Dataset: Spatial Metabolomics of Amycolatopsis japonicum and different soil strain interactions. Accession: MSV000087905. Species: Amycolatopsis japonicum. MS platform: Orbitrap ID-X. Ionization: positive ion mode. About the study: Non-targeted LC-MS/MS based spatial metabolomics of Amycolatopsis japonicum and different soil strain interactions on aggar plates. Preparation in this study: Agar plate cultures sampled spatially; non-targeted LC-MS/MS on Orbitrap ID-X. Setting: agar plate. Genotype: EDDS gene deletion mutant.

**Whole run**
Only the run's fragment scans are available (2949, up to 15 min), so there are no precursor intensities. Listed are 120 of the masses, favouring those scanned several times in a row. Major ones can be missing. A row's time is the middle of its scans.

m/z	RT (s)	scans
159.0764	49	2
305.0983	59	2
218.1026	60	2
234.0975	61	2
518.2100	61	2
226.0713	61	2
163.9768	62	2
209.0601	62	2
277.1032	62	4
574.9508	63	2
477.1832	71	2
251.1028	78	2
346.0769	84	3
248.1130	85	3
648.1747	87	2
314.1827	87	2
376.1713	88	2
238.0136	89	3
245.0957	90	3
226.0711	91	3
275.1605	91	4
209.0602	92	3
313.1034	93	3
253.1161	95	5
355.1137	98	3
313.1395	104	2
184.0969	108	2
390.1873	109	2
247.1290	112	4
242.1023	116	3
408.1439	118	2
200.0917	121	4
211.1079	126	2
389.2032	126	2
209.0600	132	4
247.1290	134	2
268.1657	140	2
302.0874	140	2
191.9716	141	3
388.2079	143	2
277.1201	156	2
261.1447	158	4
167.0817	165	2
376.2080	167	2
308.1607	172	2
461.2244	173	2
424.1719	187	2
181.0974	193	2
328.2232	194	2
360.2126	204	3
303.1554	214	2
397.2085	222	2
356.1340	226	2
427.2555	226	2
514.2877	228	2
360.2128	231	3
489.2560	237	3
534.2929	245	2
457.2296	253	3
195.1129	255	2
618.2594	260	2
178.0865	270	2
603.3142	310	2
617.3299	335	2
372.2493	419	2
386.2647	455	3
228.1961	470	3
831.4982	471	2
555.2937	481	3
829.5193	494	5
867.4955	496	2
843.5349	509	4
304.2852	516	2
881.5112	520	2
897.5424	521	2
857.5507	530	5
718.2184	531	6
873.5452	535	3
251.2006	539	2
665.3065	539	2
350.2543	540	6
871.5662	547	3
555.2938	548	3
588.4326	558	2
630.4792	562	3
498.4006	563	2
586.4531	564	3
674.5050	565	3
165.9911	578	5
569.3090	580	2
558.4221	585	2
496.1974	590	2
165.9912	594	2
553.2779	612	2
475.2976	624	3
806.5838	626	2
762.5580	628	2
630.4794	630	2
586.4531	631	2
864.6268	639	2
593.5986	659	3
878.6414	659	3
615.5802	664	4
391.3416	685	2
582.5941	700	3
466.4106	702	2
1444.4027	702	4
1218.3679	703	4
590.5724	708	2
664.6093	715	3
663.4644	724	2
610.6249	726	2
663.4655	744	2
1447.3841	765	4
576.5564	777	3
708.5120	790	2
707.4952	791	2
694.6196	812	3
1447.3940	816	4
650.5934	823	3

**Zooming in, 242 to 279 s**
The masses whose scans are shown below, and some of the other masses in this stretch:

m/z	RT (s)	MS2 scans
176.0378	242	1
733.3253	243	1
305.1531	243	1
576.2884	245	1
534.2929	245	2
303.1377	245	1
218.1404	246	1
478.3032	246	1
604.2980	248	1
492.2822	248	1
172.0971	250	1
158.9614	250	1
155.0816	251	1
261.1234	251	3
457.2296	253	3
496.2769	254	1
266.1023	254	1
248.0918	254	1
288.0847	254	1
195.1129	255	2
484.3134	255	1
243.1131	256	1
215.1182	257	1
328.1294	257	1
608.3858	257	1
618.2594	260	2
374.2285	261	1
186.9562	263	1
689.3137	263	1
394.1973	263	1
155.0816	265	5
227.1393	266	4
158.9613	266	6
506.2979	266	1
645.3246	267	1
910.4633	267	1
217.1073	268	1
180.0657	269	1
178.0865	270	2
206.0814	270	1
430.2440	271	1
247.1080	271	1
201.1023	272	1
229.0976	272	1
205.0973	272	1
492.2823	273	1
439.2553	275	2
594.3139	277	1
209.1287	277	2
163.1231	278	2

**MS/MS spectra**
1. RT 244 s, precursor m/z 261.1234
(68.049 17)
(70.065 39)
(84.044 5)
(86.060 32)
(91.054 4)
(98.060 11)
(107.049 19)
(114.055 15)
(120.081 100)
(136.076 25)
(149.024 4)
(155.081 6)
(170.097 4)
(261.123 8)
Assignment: The ion is C14H17N2O3+.
Peak assignments: 68.049: C4H6N+ | 70.065: C4H8N+ | 84.044: C4H6NO+ | 86.060: C4H8NO+ | 98.060: C5H8NO+ | 107.049: C7H7O+ | 114.055: C5H8NO2+ | 120.081: C8H10N+ | 136.076: C8H10NO+ | 149.024: C8H5O3+ | 155.081: C7H11N2O2+ | 261.123: C14H17N2O3+ (precursor)

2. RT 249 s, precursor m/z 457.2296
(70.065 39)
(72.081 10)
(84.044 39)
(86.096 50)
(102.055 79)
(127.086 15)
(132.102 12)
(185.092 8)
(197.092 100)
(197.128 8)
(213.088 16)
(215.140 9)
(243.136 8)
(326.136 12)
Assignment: Best ion formula, uncertain: C20H33N4O8+. This ion alone may not settle the call.
Peak assignments: 70.065: C4H8N+ | 72.081: C4H10N+ | 84.044: C4H6NO+ | 86.096: C5H12N+ | 102.055: C4H8NO2+ | 127.086: C6H11N2O+ | 132.102: C6H14NO2+ | 185.092: C8H13N2O3+ | 197.092: C9H13N2O3+ | 197.128: C10H17N2O2+ | 213.088: C9H13N2O4+

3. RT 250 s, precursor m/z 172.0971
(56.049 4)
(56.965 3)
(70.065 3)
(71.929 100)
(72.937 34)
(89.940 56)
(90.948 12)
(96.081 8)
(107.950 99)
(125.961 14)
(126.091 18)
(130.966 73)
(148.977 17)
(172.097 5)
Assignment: Best ion formula, uncertain: C8H14NO3+. Much of the strong signal is not assigned to this ion.

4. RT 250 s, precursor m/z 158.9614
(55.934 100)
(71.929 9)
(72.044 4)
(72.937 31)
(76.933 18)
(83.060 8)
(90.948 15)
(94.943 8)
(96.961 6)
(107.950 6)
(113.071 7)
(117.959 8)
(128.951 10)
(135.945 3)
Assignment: Likely salt cluster ion.

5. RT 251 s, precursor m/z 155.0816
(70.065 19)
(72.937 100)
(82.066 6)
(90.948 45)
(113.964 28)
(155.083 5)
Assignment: Best ion formula, uncertain: C7H11N2O2+. Much of the strong signal is not assigned to this ion.

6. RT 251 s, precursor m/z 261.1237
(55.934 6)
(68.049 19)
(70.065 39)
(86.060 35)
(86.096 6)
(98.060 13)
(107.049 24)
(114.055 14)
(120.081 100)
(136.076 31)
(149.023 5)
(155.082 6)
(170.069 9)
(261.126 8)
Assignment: The ion is C14H17N2O3+. Class: Carboxylic acids and derivatives.
Peak assignments: 68.049: C4H6N+ | 70.065: C4H8N+ | 86.060: C4H8NO+ | 86.096: C5H12N+ | 98.060: C5H8NO+ | 107.049: C7H7O+ | 114.055: C5H8NO2+ | 120.081: C8H10N+ | 136.076: C8H10NO+ | 149.023: C8H5O3+ | 155.082: C7H11N2O2+

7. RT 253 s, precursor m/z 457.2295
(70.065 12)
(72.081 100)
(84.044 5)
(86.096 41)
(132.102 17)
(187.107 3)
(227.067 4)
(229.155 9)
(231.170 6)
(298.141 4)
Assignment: Best ion formula, uncertain: C20H33N4O8+.
Peak assignments: 70.065: C4H8N+ | 72.081: C4H10N+ | 84.044: C4H6NO+ | 86.096: C5H12N+ | 132.102: C6H14NO2+ | 229.155: C11H21N2O3+ | 231.170: C11H23N2O3+

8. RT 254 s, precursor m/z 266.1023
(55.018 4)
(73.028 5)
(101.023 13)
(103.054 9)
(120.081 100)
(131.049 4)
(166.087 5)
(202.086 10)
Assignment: [M+H]+ of C13H15NO5; best candidate, uncertain: N-succinyl-phenylalanine, O=C(O)CCC(=O)NC(Cc1ccccc1)C(=O)O.
Possible structures for C13H15NO5 [M+H]+ (probability): N-succinyl-phenylalanine, O=C(O)CCC(=O)NC(Cc1ccccc1)C(=O)O, p=0.69 | other, p=0.31
Peak assignments: 55.018: C3H3O+ | 73.028: C3H5O2+ | 101.023: C4H5O3+ | 103.054: C8H7+ | 120.081: C8H10N+ | 166.087: C9H12NO2+ | 202.086: C12H12NO2+ (CH2O2 + H2O lost)

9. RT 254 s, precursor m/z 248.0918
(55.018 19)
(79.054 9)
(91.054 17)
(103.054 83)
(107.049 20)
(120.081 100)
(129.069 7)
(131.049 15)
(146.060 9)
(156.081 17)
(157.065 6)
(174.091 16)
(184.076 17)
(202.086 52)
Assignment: [M+H-H2O]+ of C13H15NO5; best candidate, uncertain: N-succinyl-phenylalanine, O=C(O)CCC(=O)NC(Cc1ccccc1)C(=O)O.
Possible structures (probability): N-succinyl-phenylalanine, O=C(O)CCC(=O)NC(Cc1ccccc1)C(=O)O as [M+H-H2O]+, p=0.53 | 2-(2,5-dioxopyrrolidin-1-yl)-3-phenylpropanoic acid, O=C(O)C(Cc1ccccc1)N1C(=O)CCC1=O as [M+H]+, p=0.10 | other, p=0.37
Peak assignments: 55.018: C3H3O+ | 79.054: C6H7+ | 91.054: C7H7+ | 103.054: C8H7+ | 107.049: C7H7O+ | 120.081: C8H10N+ | 129.069: C10H9+ | 131.049: C9H7O+ | 146.060: C9H8NO+ | 156.081: C11H10N+ (C2H4O4 lost) | 157.065: C11H9O+ (C2H5NO3 lost) | 174.091: C11H12NO+ (C2H2O3 lost) | 184.076: C12H10NO+ (CH2O2 + H2O lost) | 202.086: C12H12NO2+ (CH2O2 lost)

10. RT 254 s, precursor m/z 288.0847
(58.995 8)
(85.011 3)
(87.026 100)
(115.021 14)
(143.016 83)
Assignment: Appears at about the same time as scan 8, and together they fit one molecule, C13H15NO5, as [M+H]+ there and [M+Na]+ here. So this ion is probably C13H15NNaO5+.

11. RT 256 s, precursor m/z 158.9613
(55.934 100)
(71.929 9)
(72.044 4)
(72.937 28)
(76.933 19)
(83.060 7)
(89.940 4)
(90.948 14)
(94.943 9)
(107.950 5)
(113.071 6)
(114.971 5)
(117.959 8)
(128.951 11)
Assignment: Likely salt cluster ion.

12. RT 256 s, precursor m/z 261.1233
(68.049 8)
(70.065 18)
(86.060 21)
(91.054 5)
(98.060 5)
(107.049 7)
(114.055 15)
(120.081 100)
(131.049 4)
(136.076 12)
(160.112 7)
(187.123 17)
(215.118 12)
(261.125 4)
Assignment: Likely formula C14H16N2O3 ([M+H]+, ion C14H17N2O3+).
Peak assignments: 68.049: C4H6N+ | 70.065: C4H8N+ | 86.060: C4H8NO+ | 91.054: C7H7+ | 98.060: C5H8NO+ | 107.049: C7H7O+ | 114.055: C5H8NO2+ | 120.081: C8H10N+ | 136.076: C8H10NO+ | 160.112: C11H14N+ | 187.123: C12H15N2+ (C2H2O3 lost) | 215.118: C13H15N2O+ (CH2O2 lost) | 261.125: C14H17N2O3+ (precursor)

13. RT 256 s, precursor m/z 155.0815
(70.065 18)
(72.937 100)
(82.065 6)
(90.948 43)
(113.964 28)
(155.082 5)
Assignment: Best ion formula, uncertain: C7H11N2O2+. Much of the strong signal is not assigned to this ion.

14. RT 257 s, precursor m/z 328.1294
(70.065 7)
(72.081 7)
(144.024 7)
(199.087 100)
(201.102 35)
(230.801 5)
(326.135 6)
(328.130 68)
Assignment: Best ion formula, uncertain: C17H18N3O4+.
Peak assignments: 70.065: C4H8N+ | 72.081: C4H10N+ | 199.087: C12H11N2O+ | 201.102: C12H13N2O+ | 328.130: C17H18N3O4+ (precursor)

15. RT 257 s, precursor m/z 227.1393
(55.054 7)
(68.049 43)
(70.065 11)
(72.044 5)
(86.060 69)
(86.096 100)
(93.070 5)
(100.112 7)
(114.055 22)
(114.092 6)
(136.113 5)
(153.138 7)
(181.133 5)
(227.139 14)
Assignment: C11H18N2O3, [M+H]+: cyclo(L-Leu-L-4-Hyp) or an isomer (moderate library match). CC(C)CC1NC(=O)C2CC(O)CN2C1=O.
Peak assignments: 68.049: C4H6N+ | 70.065: C4H8N+ | 72.044: C3H6NO+ | 86.060: C4H8NO+ | 86.096: C5H12N+ | 93.070: C7H9+ | 114.055: C5H8NO2+ | 114.092: C6H12NO+ | 153.138: C9H17N2+ (C2H2O3 lost) | 181.133: C10H17N2O+ (CH2O2 lost) | 227.139: C11H19N2O3+ (precursor)

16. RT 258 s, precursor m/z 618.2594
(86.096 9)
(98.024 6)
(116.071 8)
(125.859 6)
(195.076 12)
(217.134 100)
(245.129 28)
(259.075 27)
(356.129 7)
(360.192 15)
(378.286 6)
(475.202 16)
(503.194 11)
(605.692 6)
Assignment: Likely formula C29H39N5O8S ([M+H]+, ion C29H40N5O8S+). Class: Polypeptides.
Possible structures for C29H39N5O8S [M+H]+ (probability): CS(=O)CCC(NC(=O)C1CCC(=O)N1)C(=O)N1CCCC1C(=O)NC(Cc1ccccc1)C(=O)N1CCCC1C(=O)O (in silico), p=0.12 | other, p=0.88
Peak assignments: 86.096: C5H12N+ | 98.024: C4H4NO2+ | 116.071: C5H10NO2+ | 195.076: C9H11N2O3+ | 217.134: C13H17N2O+ | 503.194: C24H31N4O6S+

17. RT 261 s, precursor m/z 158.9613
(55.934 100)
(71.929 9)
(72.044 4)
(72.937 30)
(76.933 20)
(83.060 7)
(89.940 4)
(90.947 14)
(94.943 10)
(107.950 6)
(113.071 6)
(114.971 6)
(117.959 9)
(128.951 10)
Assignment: Likely salt cluster ion.

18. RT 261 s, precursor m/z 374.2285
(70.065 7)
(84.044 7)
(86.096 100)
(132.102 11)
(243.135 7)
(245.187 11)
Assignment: Tentatively CC(C)CC(NC(=O)C(CC(C)C)NC(=O)CCC(N)C(=O)O)C(=O)O or a related isomer (C17H31N3O6, [M+H]+).
Possible structures for C17H31N3O6 [M+H]+ (probability): CC(C)CC(NC(=O)C(CC(C)C)NC(=O)CCC(N)C(=O)O)C(=O)O, p=0.41 | CCCCC(NC(=O)C(CC(C)C)NC(=O)CCC(N)C(=O)O)C(=O)O, p=0.04 | other, p=0.55
Peak assignments: 70.065: C4H8N+ | 84.044: C4H6NO+ | 86.096: C5H12N+ | 132.102: C6H14NO2+ | 245.187: C15H23N3+•

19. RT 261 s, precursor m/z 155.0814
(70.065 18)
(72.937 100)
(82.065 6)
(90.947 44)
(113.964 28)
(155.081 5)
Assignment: Best ion formula, uncertain: C7H11N2O2+. Much of the strong signal is not assigned to this ion.

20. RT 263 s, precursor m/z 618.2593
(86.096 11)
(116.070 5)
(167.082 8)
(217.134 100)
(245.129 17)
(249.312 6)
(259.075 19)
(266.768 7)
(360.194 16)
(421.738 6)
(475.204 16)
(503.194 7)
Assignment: Likely formula C29H39N5O8S ([M+H]+, ion C29H40N5O8S+).
Possible structures for C29H39N5O8S [M+H]+ (probability): CS(=O)CCC(NC(=O)C1CCC(=O)N1)C(=O)N1CCCC1C(=O)NC(Cc1ccccc1)C(=O)N1CCCC1C(=O)O (in silico), p=0.12 | other, p=0.88
Peak assignments: 86.096: C5H12N+ | 116.070: C5H10NO2+ | 167.082: C8H11N2O2+ | 217.134: C13H17N2O+ | 245.129: C14H17N2O2+ | 475.204: C28H31N2O3S+ | 503.194: C24H31N4O6S+

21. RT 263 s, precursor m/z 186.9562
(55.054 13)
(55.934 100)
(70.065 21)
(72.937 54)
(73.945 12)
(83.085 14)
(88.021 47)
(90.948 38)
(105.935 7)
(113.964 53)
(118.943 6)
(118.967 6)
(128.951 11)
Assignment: Likely inorganic or metal-containing ion.

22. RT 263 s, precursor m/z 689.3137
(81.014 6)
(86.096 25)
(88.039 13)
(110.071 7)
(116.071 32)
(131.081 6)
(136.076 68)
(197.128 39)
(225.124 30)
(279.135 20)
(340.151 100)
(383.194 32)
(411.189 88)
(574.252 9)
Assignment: Likely formula C32H44N6O11 ([M+H]+, ion C32H45N6O11+). Class: Polypeptides.
Peak assignments: 86.096: C5H12N+ | 88.039: C3H6NO2+ | 110.071: C5H8N3+ | 116.071: C5H10NO2+ | 131.081: C5H11N2O2+ | 136.076: C8H10NO+ | 197.128: C10H17N2O2+ | 225.124: C11H17N2O3+ | 279.135: C15H15N6+

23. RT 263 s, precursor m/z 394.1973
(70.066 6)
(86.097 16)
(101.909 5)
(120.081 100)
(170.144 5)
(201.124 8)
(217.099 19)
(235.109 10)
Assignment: Likely formula C19H27N3O6 ([M+H]+, ion C19H28N3O6+). This scan alone may not settle the call.
Peak assignments: 70.066: C4H8N+ | 86.097: C5H12N+ | 120.081: C8H10N+

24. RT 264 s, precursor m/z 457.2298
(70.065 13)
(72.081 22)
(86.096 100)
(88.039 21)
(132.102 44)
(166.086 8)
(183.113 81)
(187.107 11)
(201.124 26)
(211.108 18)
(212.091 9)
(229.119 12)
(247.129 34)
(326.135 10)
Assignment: Best ion formula, uncertain: C20H33N4O8+.
Peak assignments: 70.065: C4H8N+ | 72.081: C4H10N+ | 86.096: C5H12N+ | 88.039: C3H6NO2+ | 132.102: C6H14NO2+ | 166.086: C9H12NO2+ | 183.113: C9H15N2O2+ | 187.107: C8H15N2O3+ | 201.124: C9H17N2O3+ | 211.108: C10H15N2O3+ | 212.091: C10H14NO4+ | 229.119: C10H17N2O4+ | 247.129: C10H19N2O5+ | 326.135: C14H20N3O6+

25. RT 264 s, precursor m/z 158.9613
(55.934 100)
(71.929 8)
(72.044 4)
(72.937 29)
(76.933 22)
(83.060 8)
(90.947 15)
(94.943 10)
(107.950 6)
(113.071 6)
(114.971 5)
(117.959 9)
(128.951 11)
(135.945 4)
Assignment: Likely salt cluster ion.

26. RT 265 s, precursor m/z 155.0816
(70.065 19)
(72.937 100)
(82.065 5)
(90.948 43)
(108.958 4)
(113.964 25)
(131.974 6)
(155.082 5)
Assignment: Best ion formula, uncertain: C7H11N2O2+. Much of the strong signal is not assigned to this ion.

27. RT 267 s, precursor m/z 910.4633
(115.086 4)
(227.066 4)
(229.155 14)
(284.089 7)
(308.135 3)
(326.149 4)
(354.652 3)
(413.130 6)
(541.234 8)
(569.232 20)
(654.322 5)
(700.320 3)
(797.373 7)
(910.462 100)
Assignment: Fragments with one fitting formula: 115.086 C5H11N2O+. No formula scored well. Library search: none.

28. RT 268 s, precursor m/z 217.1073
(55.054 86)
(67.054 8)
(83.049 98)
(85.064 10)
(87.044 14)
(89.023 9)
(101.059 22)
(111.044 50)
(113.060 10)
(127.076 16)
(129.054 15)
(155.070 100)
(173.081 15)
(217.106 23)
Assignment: Likely formula C10H16O5 ([M+H]+, ion C10H17O5+).
Peak assignments: 55.054: C4H7+ | 67.054: C5H7+ | 83.049: C5H7O+ | 85.064: C5H9O+ | 87.044: C4H7O2+ | 89.023: C3H5O3+ | 101.059: C5H9O2+ | 111.044: C6H7O2+ | 113.060: C6H9O2+ | 127.076: C7H11O2+ (C3H6O3 lost) | 129.054: C6H9O3+ (C4H8O2 lost) | 155.070: C8H11O3+ (C2H6O2 lost) | 173.081: C8H13O4+ (C2H4O lost) | 217.106: C10H17O5+ (precursor)

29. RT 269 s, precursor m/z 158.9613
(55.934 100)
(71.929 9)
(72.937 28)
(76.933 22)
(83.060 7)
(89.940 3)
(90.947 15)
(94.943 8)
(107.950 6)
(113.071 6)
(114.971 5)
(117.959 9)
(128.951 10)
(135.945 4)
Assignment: Likely salt cluster ion.

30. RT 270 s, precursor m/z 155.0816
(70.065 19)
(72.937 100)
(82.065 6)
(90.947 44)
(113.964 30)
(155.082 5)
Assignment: Best ion formula, uncertain: C7H11N2O2+. Much of the strong signal is not assigned to this ion.

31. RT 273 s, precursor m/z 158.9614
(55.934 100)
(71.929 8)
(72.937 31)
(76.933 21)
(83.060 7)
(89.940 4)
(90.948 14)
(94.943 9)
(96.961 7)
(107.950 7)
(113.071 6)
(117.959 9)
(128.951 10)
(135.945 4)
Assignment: Likely salt cluster ion.

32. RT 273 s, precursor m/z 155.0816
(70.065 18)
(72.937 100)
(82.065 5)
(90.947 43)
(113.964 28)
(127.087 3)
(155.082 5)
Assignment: Best ion formula, uncertain: C7H11N2O2+. Much of the strong signal is not assigned to this ion.

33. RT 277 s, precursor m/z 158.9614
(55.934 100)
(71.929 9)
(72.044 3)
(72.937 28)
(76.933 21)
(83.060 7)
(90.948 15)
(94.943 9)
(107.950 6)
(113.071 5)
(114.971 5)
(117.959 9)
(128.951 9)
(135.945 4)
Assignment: Likely salt cluster ion.

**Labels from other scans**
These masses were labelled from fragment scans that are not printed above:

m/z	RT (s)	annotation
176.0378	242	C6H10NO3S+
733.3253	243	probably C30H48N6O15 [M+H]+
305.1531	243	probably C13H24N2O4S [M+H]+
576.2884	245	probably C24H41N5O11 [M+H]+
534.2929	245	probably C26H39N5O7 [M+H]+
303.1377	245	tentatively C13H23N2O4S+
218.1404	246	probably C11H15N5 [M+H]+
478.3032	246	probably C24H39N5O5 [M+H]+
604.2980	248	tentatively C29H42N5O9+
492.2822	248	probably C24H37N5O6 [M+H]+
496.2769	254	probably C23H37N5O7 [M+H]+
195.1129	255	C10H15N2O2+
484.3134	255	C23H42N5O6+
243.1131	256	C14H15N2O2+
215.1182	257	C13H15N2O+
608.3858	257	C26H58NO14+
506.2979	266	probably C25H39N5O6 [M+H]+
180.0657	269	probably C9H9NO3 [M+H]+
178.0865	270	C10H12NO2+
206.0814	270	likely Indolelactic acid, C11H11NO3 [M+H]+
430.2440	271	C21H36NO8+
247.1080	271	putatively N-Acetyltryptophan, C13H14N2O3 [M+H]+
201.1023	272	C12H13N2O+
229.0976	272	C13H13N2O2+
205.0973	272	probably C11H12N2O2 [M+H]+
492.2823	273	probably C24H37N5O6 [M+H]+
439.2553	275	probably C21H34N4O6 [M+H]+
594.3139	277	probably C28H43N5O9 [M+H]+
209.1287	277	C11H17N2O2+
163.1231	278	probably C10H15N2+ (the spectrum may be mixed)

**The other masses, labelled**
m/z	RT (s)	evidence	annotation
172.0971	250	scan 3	tentatively C8H14NO3+ (the spectrum may be mixed)
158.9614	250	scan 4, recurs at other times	probably a salt cluster ion (perhaps background, or a peak's tail)
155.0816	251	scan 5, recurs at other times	tentatively C7H11N2O2+ (the spectrum may be mixed) (perhaps background, or a peak's tail)
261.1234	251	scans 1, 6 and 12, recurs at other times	probably C14H16N2O3 [M+H]+ (perhaps background, or a peak's tail)
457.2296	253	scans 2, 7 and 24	tentatively C20H33N4O8+
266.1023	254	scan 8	tentatively N-succinyl-phenylalanine, C13H15NO5 [M+H]+
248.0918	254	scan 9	tentatively N-succinyl-phenylalanine, C13H15NO5 [M+H-H2O]+
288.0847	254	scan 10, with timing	probably [M+Na]+ of the molecule that gives 266.1023 (tentatively N-succinyl-phenylalanine)
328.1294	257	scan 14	tentatively C17H18N3O4+
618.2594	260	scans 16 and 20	probably C29H39N5O8S [M+H]+
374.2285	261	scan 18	tentatively CC(C)CC(NC(=O)C(CC(C)C)NC(=O)CCC(N)C(=O)O)C(=O)O or an isomer, C17H31N3O6 [M+H]+
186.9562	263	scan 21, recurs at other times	probably an inorganic or metal-containing ion (perhaps background, or a peak's tail)
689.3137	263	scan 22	probably C32H44N6O11 [M+H]+
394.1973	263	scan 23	probably C19H27N3O6 [M+H]+
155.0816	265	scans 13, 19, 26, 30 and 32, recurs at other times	tentatively C7H11N2O2+ (the spectrum may be mixed) (perhaps background, or a peak's tail)
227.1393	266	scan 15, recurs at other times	tentatively cyclo(L-Leu-L-4-Hyp) or an isomer, C11H18N2O3 [M+H]+ (perhaps background, or a peak's tail)
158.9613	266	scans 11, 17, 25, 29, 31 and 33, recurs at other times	probably a salt cluster ion (perhaps background, or a peak's tail)
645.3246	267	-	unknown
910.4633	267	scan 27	unknown
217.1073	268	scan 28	probably C10H16O5 [M+H]+

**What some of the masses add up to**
- At 254 s, 2 masses probably come from one molecule, tentatively N-succinyl-phenylalanine (C13H15NO5): 266.1023 [M+H]+ and 288.0847 [M+Na]+.